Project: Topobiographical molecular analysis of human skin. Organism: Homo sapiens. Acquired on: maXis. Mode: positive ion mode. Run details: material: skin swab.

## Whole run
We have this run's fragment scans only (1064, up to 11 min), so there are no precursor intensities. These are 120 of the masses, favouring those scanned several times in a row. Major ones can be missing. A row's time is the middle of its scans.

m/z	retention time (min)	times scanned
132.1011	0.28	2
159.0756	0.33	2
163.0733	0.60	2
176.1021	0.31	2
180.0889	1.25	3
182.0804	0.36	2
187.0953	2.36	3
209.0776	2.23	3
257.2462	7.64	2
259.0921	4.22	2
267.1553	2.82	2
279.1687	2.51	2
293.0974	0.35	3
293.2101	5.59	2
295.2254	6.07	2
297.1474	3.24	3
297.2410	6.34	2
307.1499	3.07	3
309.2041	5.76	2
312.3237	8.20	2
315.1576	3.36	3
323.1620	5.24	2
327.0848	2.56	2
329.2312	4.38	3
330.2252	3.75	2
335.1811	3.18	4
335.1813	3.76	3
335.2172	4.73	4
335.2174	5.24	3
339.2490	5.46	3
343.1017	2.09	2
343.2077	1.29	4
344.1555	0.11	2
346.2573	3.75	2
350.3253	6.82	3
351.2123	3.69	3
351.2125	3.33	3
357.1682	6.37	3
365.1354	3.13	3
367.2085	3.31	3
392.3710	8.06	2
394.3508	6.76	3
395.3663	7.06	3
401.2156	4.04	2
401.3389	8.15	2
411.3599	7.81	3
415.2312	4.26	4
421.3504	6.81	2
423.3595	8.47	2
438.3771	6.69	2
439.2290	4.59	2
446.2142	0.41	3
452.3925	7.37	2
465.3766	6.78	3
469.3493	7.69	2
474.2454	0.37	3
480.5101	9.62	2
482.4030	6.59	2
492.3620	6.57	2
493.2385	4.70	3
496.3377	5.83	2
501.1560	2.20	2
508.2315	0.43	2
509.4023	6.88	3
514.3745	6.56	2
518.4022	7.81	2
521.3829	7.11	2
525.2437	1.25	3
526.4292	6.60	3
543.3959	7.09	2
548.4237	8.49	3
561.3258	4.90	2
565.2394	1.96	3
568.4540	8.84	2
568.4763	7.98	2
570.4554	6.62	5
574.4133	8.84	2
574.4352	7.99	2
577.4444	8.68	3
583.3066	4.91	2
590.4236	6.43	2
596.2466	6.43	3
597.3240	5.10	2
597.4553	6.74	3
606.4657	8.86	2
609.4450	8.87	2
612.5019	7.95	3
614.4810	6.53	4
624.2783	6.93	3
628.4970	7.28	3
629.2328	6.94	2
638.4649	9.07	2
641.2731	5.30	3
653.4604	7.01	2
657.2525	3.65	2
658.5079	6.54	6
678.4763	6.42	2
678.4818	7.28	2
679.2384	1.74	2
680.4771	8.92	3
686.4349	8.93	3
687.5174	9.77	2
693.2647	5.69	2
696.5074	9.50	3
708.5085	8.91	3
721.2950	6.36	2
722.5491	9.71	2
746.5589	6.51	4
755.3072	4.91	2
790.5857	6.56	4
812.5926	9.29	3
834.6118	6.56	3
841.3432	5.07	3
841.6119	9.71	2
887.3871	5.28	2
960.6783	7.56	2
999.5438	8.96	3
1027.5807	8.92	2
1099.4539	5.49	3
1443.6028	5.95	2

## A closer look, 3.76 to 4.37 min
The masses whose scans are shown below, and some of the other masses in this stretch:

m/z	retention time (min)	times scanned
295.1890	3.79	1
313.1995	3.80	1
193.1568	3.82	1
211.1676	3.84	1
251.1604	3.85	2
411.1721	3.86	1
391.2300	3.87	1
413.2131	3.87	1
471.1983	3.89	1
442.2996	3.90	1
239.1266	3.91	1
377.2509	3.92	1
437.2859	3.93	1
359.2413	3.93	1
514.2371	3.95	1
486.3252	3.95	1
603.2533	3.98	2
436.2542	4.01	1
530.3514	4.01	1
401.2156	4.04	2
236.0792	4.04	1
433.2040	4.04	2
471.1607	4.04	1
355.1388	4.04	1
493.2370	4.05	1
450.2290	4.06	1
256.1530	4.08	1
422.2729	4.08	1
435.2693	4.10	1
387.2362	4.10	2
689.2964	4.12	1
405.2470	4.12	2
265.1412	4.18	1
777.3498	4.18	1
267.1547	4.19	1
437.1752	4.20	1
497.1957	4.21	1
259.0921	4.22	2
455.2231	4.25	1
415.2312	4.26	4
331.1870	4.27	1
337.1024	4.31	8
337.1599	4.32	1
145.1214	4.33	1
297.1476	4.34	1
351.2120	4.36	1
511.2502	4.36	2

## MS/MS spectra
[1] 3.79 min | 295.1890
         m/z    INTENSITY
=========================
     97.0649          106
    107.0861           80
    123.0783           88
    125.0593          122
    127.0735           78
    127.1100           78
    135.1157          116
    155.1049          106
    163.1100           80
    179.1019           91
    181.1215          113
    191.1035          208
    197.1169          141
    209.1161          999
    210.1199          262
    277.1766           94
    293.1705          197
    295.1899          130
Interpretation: Best ion formula, uncertain: C17H27O4+. A better scan would help confirm this.
Fragment ions:
295.1899 C17H27O4+ (precursor)
277.1766 C17H25O3+ (H2O lost)
209.1161 C12H17O3+ (C5H10O lost)
197.1169 C11H17O3+ (C6H10O lost)
191.1035 C12H15O2+
181.1215 C11H17O2+
163.1100 C11H15O+
155.1049 C9H15O2+
135.1157 C10H15+
127.1100 C8H15O+
127.0735 C7H11O2+
125.0593 C7H9O2+
123.0783 C8H11O+
107.0861 C8H11+
97.0649 C6H9O+

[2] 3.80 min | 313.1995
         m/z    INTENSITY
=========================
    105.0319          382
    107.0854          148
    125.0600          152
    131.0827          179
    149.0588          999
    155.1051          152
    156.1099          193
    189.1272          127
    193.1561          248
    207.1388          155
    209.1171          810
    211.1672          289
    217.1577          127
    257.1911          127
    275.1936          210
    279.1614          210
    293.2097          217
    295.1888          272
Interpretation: Tentatively Arteether, CCOC1OC2OC3(C)CCC4C(C)CCC(C1C)C24OO3 (C17H28O5, [M+H]+).
Candidates for C17H28O5 [M+H]+, with the chance of each:
0.58 Arteether, CCOC1OC2OC3(C)CCC4C(C)CCC(C1C)C24OO3
0.42 not listed
Fragment ions:
295.1888 C17H27O4+ (H2O lost)
217.1577 C15H21O+
211.1672 C13H23O2+
209.1171 C12H17O3+
207.1388 C13H19O2+
193.1561 C13H21O+
155.1051 C9H15O2+
149.0588 C9H9O2+
125.0600 C7H9O2+
107.0854 C8H11+
105.0319 C7H5O+

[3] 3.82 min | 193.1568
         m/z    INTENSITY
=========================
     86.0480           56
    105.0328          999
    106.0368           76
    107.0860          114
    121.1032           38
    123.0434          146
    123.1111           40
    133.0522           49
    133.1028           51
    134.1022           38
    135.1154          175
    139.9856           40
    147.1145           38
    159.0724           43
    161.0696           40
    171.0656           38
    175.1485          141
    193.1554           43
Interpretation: Best ion formula, uncertain: C13H21O+. A better scan would help confirm this.

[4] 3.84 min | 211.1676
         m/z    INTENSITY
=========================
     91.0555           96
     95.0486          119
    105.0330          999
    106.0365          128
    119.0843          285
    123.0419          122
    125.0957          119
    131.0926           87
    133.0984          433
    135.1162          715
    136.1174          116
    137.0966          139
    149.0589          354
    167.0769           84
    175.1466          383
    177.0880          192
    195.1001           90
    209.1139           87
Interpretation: Best ion formula, uncertain: C13H23O2+. A better scan would help confirm this.

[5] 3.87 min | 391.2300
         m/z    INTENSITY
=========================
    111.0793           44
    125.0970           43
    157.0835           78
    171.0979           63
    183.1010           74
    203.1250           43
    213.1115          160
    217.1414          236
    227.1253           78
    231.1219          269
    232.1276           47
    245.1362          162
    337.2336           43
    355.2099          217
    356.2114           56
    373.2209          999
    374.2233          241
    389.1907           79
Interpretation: Best ion formula, uncertain: C19H35O8+.
Fragment ions:
373.2209 C19H33O7+ (H2O lost)
355.2099 C19H31O6+ (2 H2O lost)
245.1362 C12H21O5+
231.1219 C11H19O5+
227.1253 C12H19O4+
217.1414 C11H21O4+
213.1115 C11H17O4+
203.1250 C10H19O4+
183.1010 C10H15O3+
157.0835 C8H13O3+
125.0970 C8H13O+
111.0793 C7H11O+

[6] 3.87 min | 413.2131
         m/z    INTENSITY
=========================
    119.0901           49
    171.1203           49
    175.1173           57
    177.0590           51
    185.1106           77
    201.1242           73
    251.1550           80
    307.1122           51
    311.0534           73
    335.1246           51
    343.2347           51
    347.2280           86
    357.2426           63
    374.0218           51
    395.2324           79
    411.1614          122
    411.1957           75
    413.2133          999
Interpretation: Composition C19H34NaO8+; not identified further. This ion alone may not settle the call.

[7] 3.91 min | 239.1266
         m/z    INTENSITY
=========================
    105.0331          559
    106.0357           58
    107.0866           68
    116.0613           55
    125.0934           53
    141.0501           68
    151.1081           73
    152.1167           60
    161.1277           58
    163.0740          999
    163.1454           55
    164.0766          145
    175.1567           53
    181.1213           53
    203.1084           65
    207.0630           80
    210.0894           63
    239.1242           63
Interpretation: C13H19O4+; most likely C13H18O4 as [M+H]+. No structure assigned. A better scan would help confirm this.
Candidates for C13H18O4 [M+H]+, with the chance of each:
0.26 1-(2-hydroxypropoxy)propan-2-yl benzoate, CC(O)COCC(C)OC(=O)c1ccccc1
0.09 3-(3-hydroxypropoxy)propyl benzoate, O=C(OCCCOCCCO)c1ccccc1
0.04 2-(2-hydroxypropoxy)propyl benzoate, CC(O)COC(C)COC(=O)c1ccccc1
0.04 1-(1-hydroxypropan-2-yloxy)propan-2-yl benzoate, CC(CO)OCC(C)OC(=O)c1ccccc1
0.57 not listed
Fragment ions:
239.1242 C13H19O4+ (precursor)
181.1213 C11H17O2+ (C2H2O2 lost)
163.0740 C10H11O2+ (C3H8O2 lost)
107.0866 C8H11+
105.0331 C7H5O+

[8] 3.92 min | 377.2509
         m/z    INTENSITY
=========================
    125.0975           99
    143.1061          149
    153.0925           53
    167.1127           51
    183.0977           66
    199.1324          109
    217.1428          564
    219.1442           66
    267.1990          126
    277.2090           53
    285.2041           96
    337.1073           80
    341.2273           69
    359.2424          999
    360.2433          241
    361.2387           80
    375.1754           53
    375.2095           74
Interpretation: Best ion formula, uncertain: C19H37O7+.
Fragment ions:
359.2424 C19H35O6+ (H2O lost)
341.2273 C19H33O5+ (2 H2O lost)
285.2041 C16H29O4+ (C3H8O3 lost)
217.1428 C11H21O4+
199.1324 C11H19O3+
143.1061 C8H15O2+

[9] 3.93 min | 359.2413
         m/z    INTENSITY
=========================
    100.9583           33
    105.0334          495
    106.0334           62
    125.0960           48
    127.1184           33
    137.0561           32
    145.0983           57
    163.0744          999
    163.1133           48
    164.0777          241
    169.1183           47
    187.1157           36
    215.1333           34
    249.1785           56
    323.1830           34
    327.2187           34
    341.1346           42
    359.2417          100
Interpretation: Best ion formula, uncertain: C19H35O6+.
Fragment ions:
359.2417 C19H35O6+ (precursor)
163.0744 C10H11O2+
125.0960 C8H13O+
105.0334 C7H5O+

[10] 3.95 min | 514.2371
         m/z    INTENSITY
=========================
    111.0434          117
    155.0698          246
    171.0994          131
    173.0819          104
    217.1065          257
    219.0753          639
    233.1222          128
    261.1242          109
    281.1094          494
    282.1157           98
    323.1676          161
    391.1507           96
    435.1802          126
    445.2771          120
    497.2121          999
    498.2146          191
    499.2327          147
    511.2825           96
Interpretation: Best ion formula, uncertain: C23H36N3O10+. A better scan would help confirm this.
Fragment ions:
497.2121 C23H33N2O10+ (NH3 lost)
323.1676 C14H27O8+
281.1094 C13H17N2O5+
219.0753 C11H11N2O3+
217.1065 C10H17O5+
171.0994 C9H15O3+
155.0698 C8H11O3+
111.0434 C6H7O2+

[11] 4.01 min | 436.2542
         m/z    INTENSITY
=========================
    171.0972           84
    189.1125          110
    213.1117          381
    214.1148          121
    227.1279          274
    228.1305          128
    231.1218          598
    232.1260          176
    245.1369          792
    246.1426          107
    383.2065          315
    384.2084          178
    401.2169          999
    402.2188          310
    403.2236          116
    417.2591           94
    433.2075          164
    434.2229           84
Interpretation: Best ion formula, uncertain: C20H38NO9+.
Fragment ions:
401.2169 C20H33O8+ (H2O + NH3 lost)
383.2065 C20H31O7+ (2 H2O + NH3 lost)
245.1369 C12H21O5+
231.1218 C11H19O5+
227.1279 C12H19O4+
213.1117 C11H17O4+
189.1125 C9H17O4+

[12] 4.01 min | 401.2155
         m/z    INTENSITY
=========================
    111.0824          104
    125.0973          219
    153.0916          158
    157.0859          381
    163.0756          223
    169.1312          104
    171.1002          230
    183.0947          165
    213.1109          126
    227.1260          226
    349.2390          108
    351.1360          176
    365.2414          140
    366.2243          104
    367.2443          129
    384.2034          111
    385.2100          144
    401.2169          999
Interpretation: Best ion formula, uncertain: C20H33O8+. A better scan would help confirm this.

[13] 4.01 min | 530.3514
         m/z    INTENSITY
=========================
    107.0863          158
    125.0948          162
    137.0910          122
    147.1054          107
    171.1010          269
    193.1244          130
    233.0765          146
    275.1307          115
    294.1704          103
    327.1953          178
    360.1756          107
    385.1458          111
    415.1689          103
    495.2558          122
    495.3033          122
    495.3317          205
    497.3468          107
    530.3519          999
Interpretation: Best ion formula, uncertain: C24H52NO11+. The call may need more than this one scan.

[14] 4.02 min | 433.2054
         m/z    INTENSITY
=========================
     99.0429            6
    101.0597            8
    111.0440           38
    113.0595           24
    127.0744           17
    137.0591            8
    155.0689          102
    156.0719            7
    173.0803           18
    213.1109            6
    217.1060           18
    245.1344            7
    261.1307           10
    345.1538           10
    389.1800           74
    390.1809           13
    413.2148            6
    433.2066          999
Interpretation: C20H33O10+; most likely C20H32O10 as [M+H]+. No structure assigned.
Candidates for C20H32O10 [M+H]+, with the chance of each:
0.49 1,4,7,14,17,20-hexaoxacyclohexacosane-8,13,21,26-tetrone, O=C1CCCCC(=O)OCCOCCOC(=O)CCCCC(=O)OCCOCCO1
0.51 not listed
Fragment ions:
433.2066 C20H33O10+ (precursor)
389.1800 C18H29O9+ (C2H4O lost)
345.1538 C16H25O8+ (C4H8O2 lost)
261.1307 C12H21O6+
245.1344 C12H21O5+
217.1060 C10H17O5+
213.1109 C11H17O4+
173.0803 C8H13O4+
155.0689 C8H11O3+
137.0591 C8H9O2+
127.0744 C7H11O2+
113.0595 C6H9O2+
111.0440 C6H7O2+
101.0597 C5H9O2+
99.0429 C5H7O2+

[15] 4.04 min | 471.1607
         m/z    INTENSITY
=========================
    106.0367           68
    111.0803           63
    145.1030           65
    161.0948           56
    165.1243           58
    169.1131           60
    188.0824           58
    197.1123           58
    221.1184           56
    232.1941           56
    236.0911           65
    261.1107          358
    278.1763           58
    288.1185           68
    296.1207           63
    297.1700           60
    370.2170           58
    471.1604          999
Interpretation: Appears at about the same time as scan 14, and the two masses fit one molecule, C20H32O10, as [M+H]+ there and [M+K]+ here. That would make the ion C20H32KO10+.
Fragment ions:
471.1604 C20H32KO10+ (precursor)
297.1700 C16H25O5+
261.1107 C10H22KO5+
221.1184 C13H17O3+
161.0948 C11H13O+
111.0803 C7H11O+

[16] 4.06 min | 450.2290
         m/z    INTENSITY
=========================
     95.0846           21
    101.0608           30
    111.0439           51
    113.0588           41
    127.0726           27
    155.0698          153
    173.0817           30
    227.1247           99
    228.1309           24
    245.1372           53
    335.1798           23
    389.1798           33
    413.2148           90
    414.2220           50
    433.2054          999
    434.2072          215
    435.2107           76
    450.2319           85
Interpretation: Comes out with scan 14, and the two masses fit one molecule, C20H32O10, as [M+H]+ there and [M+NH4]+ here. Tentatively 1,4,7,14,17,20-hexaoxacyclohexacosane-8,13,21,26-tetrone, O=C1CCCCC(=O)OCCOCCOC(=O)CCCCC(=O)OCCOCCO1 (C20H32O10, [M+NH4]+).
Candidates for C20H32O10 [M+NH4]+, with the chance of each:
0.51 1,4,7,14,17,20-hexaoxacyclohexacosane-8,13,21,26-tetrone, O=C1CCCCC(=O)OCCOCCOC(=O)CCCCC(=O)OCCOCCO1
0.09 C1COC2COC3C(COC23)OCCOCCOC2COC3C(COC23)OCCO1
0.40 not listed
Fragment ions:
450.2319 C20H36NO10+ (precursor)
433.2054 C20H33O10+ (NH3 lost)
245.1372 C12H21O5+
227.1247 C12H19O4+
155.0698 C8H11O3+
113.0588 C6H9O2+
111.0439 C6H7O2+

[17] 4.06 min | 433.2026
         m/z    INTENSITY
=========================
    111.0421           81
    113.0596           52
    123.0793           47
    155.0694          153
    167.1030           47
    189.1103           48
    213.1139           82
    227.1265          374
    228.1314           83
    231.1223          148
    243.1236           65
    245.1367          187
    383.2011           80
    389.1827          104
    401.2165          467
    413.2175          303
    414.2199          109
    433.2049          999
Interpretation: Comes out with scan 16, and together they fit one molecule, C20H32O10, as [M+NH4]+ there and [M+H]+ here. That would make the ion C20H33O10+.
Candidates for C20H32O10 [M+H]+, with the chance of each:
0.31 1,4,7,14,17,20-hexaoxacyclohexacosane-8,13,21,26-tetrone, O=C1CCCCC(=O)OCCOCCOC(=O)CCCCC(=O)OCCOCCO1
0.69 not listed
Fragment ions:
433.2049 C20H33O10+ (precursor)
389.1827 C18H29O9+ (C2H4O lost)
245.1367 C12H21O5+
243.1236 C12H19O5+
231.1223 C11H19O5+
227.1265 C12H19O4+
189.1103 C9H17O4+
155.0694 C8H11O3+
123.0793 C8H11O+
113.0596 C6H9O2+
111.0421 C6H7O2+

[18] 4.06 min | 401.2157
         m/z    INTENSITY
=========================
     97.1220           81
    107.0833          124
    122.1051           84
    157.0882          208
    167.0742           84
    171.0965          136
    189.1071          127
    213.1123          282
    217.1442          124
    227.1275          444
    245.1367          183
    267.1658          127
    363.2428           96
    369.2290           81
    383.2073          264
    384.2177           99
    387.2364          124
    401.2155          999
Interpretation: Best ion formula, uncertain: C20H33O8+. A better scan would help confirm this.

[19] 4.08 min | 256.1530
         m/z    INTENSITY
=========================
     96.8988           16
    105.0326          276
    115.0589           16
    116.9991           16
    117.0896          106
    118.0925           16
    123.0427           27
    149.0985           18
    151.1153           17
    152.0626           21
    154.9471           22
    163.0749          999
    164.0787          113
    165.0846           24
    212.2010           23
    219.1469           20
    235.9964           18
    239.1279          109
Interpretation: C13H22NO4+; most likely C13H18O4 as [M+NH4]+. No structure assigned.
Candidates for C13H18O4 [M+NH4]+, with the chance of each:
0.28 1-(2-hydroxypropoxy)propan-2-yl benzoate, CC(O)COCC(C)OC(=O)c1ccccc1
0.09 1-(1-hydroxypropan-2-yloxy)propan-2-yl benzoate, CC(CO)OCC(C)OC(=O)c1ccccc1
0.07 2-(2-hydroxypropoxy)propyl benzoate, CC(O)COC(C)COC(=O)c1ccccc1
0.03 2-(1-hydroxypropan-2-yloxy)propyl benzoate, CC(CO)OC(C)COC(=O)c1ccccc1
0.53 not listed
Fragment ions:
239.1279 C13H19O4+ (NH3 lost)
163.0749 C10H11O2+
117.0896 C6H13O2+
105.0326 C7H5O+

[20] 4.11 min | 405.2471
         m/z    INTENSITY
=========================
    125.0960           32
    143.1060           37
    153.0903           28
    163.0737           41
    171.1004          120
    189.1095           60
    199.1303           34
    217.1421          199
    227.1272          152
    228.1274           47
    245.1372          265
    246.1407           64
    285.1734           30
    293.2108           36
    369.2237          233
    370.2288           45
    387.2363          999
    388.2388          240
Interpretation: Best ion formula, uncertain: C20H37O8+.
Fragment ions:
387.2363 C20H35O7+ (H2O lost)
369.2237 C20H33O6+ (2 H2O lost)
245.1372 C12H21O5+
227.1272 C12H19O4+
217.1421 C11H21O4+
189.1095 C9H17O4+
171.1004 C9H15O3+
163.0737 C10H11O2+

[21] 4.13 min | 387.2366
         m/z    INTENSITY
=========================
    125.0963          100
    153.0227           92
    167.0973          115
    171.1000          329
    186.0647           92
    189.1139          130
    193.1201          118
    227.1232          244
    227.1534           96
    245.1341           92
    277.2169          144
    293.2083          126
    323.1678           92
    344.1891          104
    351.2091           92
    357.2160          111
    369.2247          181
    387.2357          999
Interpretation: Composition C20H35O7+; not identified further. This ion alone may not settle the call.

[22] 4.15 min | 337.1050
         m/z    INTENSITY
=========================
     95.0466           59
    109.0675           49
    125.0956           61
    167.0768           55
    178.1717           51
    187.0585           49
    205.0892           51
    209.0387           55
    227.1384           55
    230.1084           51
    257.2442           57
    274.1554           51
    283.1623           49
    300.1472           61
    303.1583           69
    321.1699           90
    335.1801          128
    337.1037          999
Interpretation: Best ion formula, uncertain: C18H18NaO5+. This ion alone may not settle the call.

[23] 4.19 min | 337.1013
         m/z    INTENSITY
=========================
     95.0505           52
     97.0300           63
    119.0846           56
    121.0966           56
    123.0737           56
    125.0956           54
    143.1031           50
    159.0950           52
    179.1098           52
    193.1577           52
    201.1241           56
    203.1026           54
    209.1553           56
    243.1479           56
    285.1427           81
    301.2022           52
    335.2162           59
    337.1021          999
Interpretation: Best ion formula, uncertain: C18H18NaO5+. This ion alone may not settle the call.

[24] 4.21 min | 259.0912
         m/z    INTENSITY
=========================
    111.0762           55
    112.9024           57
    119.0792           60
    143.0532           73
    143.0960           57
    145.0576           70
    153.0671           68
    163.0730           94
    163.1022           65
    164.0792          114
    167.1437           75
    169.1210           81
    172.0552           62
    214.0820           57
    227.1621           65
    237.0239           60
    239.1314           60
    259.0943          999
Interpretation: Composition C13H16NaO4+; not identified further. This ion alone may not settle the call.

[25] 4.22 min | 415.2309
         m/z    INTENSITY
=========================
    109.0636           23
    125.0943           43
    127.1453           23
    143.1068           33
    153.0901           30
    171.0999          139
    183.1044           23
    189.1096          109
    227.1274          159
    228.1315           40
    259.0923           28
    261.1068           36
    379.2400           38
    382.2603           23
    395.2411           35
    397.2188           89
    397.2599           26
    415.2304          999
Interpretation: Best ion formula, uncertain: C21H35O8+. This ion alone may not settle the call.
Fragment ions:
415.2304 C21H35O8+ (precursor)
397.2188 C21H33O7+ (H2O lost)
227.1274 C12H19O4+
189.1096 C9H17O4+
171.0999 C9H15O3+
153.0901 C9H13O2+
143.1068 C8H15O2+
125.0943 C8H13O+
109.0636 C7H9O+

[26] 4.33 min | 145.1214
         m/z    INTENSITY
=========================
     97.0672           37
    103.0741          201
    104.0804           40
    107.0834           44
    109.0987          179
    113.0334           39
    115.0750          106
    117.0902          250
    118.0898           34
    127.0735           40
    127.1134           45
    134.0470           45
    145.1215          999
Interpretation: C8H17O2+; most likely C8H16O2 as [M+H]+. No structure assigned.
Candidates for C8H16O2 [M+H]+, with the chance of each:
0.19 Valproic acid, CCCC(CCC)C(=O)O
0.10 octanoate, CCCCCCCC(=O)O
0.07 Methyl heptanoate, CCCCCCC(=O)OC
0.05 2-Ethylhexanoic acid, CCCCC(CC)C(=O)O
0.05 2-Methylheptanoic acid, CCCCCC(C)C(=O)O
0.54 not listed
Fragment ions:
145.1215 C8H17O2+ (precursor)
117.0902 C6H13O2+ (C2H4 lost)
115.0750 C6H11O2+ (C2H6 lost)
109.0987 C8H13+ (2 H2O lost)
103.0741 C5H11O2+ (C3H6 lost)

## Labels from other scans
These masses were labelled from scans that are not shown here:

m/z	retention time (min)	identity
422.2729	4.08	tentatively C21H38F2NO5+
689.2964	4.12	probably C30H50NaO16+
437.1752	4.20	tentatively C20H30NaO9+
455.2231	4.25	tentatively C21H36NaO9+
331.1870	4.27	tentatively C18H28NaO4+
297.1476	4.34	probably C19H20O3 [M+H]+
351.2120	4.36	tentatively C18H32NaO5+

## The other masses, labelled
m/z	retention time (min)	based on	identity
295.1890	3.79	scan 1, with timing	probably [M+H-H2O]+ of the molecule that gives 313.1995 (tentatively Arteether)
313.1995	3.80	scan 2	tentatively Arteether, C17H28O5 [M+H]+
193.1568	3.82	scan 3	tentatively C13H21O+
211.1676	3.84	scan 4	tentatively C13H23O2+
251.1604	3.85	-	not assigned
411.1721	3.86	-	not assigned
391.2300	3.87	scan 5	tentatively C19H35O8+
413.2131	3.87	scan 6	probably C19H34NaO8+
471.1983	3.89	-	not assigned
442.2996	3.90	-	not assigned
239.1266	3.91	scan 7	probably C13H18O4 [M+H]+
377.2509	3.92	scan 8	tentatively C19H37O7+
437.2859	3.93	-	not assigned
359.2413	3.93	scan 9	tentatively C19H35O6+
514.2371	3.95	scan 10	tentatively C23H36N3O10+
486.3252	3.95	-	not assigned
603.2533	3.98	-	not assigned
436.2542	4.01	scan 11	tentatively C20H38NO9+
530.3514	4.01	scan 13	tentatively C24H52NO11+
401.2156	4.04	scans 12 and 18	tentatively C20H33O8+
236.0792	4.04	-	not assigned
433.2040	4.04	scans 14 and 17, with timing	probably [M+H]+ of the molecule that gives 450.2290 (C20H32O10), usually a lab contaminant
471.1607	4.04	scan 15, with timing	probably [M+K]+ of the molecule that gives 450.2290 (C20H32O10), usually a lab contaminant
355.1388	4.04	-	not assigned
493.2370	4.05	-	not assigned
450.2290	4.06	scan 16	tentatively 1,4,7,14,17,20-hexaoxacyclohexacosane-8,13,21,26-tetrone, C20H32O10 [M+NH4]+, usually a lab contaminant
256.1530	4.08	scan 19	probably C13H18O4 [M+NH4]+
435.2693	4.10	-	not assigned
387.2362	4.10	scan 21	probably C20H35O7+
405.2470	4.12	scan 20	tentatively C20H37O8+
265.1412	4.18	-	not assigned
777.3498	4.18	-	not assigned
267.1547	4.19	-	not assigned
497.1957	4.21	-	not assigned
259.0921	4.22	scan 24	probably C13H16NaO4+
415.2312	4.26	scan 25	tentatively C21H35O8+
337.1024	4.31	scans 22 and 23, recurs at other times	tentatively C18H18NaO5+ (perhaps background, or a peak's tail)
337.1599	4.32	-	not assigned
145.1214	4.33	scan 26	probably C8H16O2 [M+H]+
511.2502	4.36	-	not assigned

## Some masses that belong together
- At 3.80 min, 2 masses probably come from one molecule, tentatively Arteether (C17H28O5): 313.1995 [M+H]+ and 295.1890 [M+H-H2O]+.
- At 4.06 min, 3 masses probably come from one molecule, tentatively 1,4,7,14,17,20-hexaoxacyclohexacosane-8,13,21,26-tetrone (C20H32O10), usually a lab contaminant: 450.2290 [M+NH4]+, 433.2040 [M+H]+ and 471.1607 [M+K]+.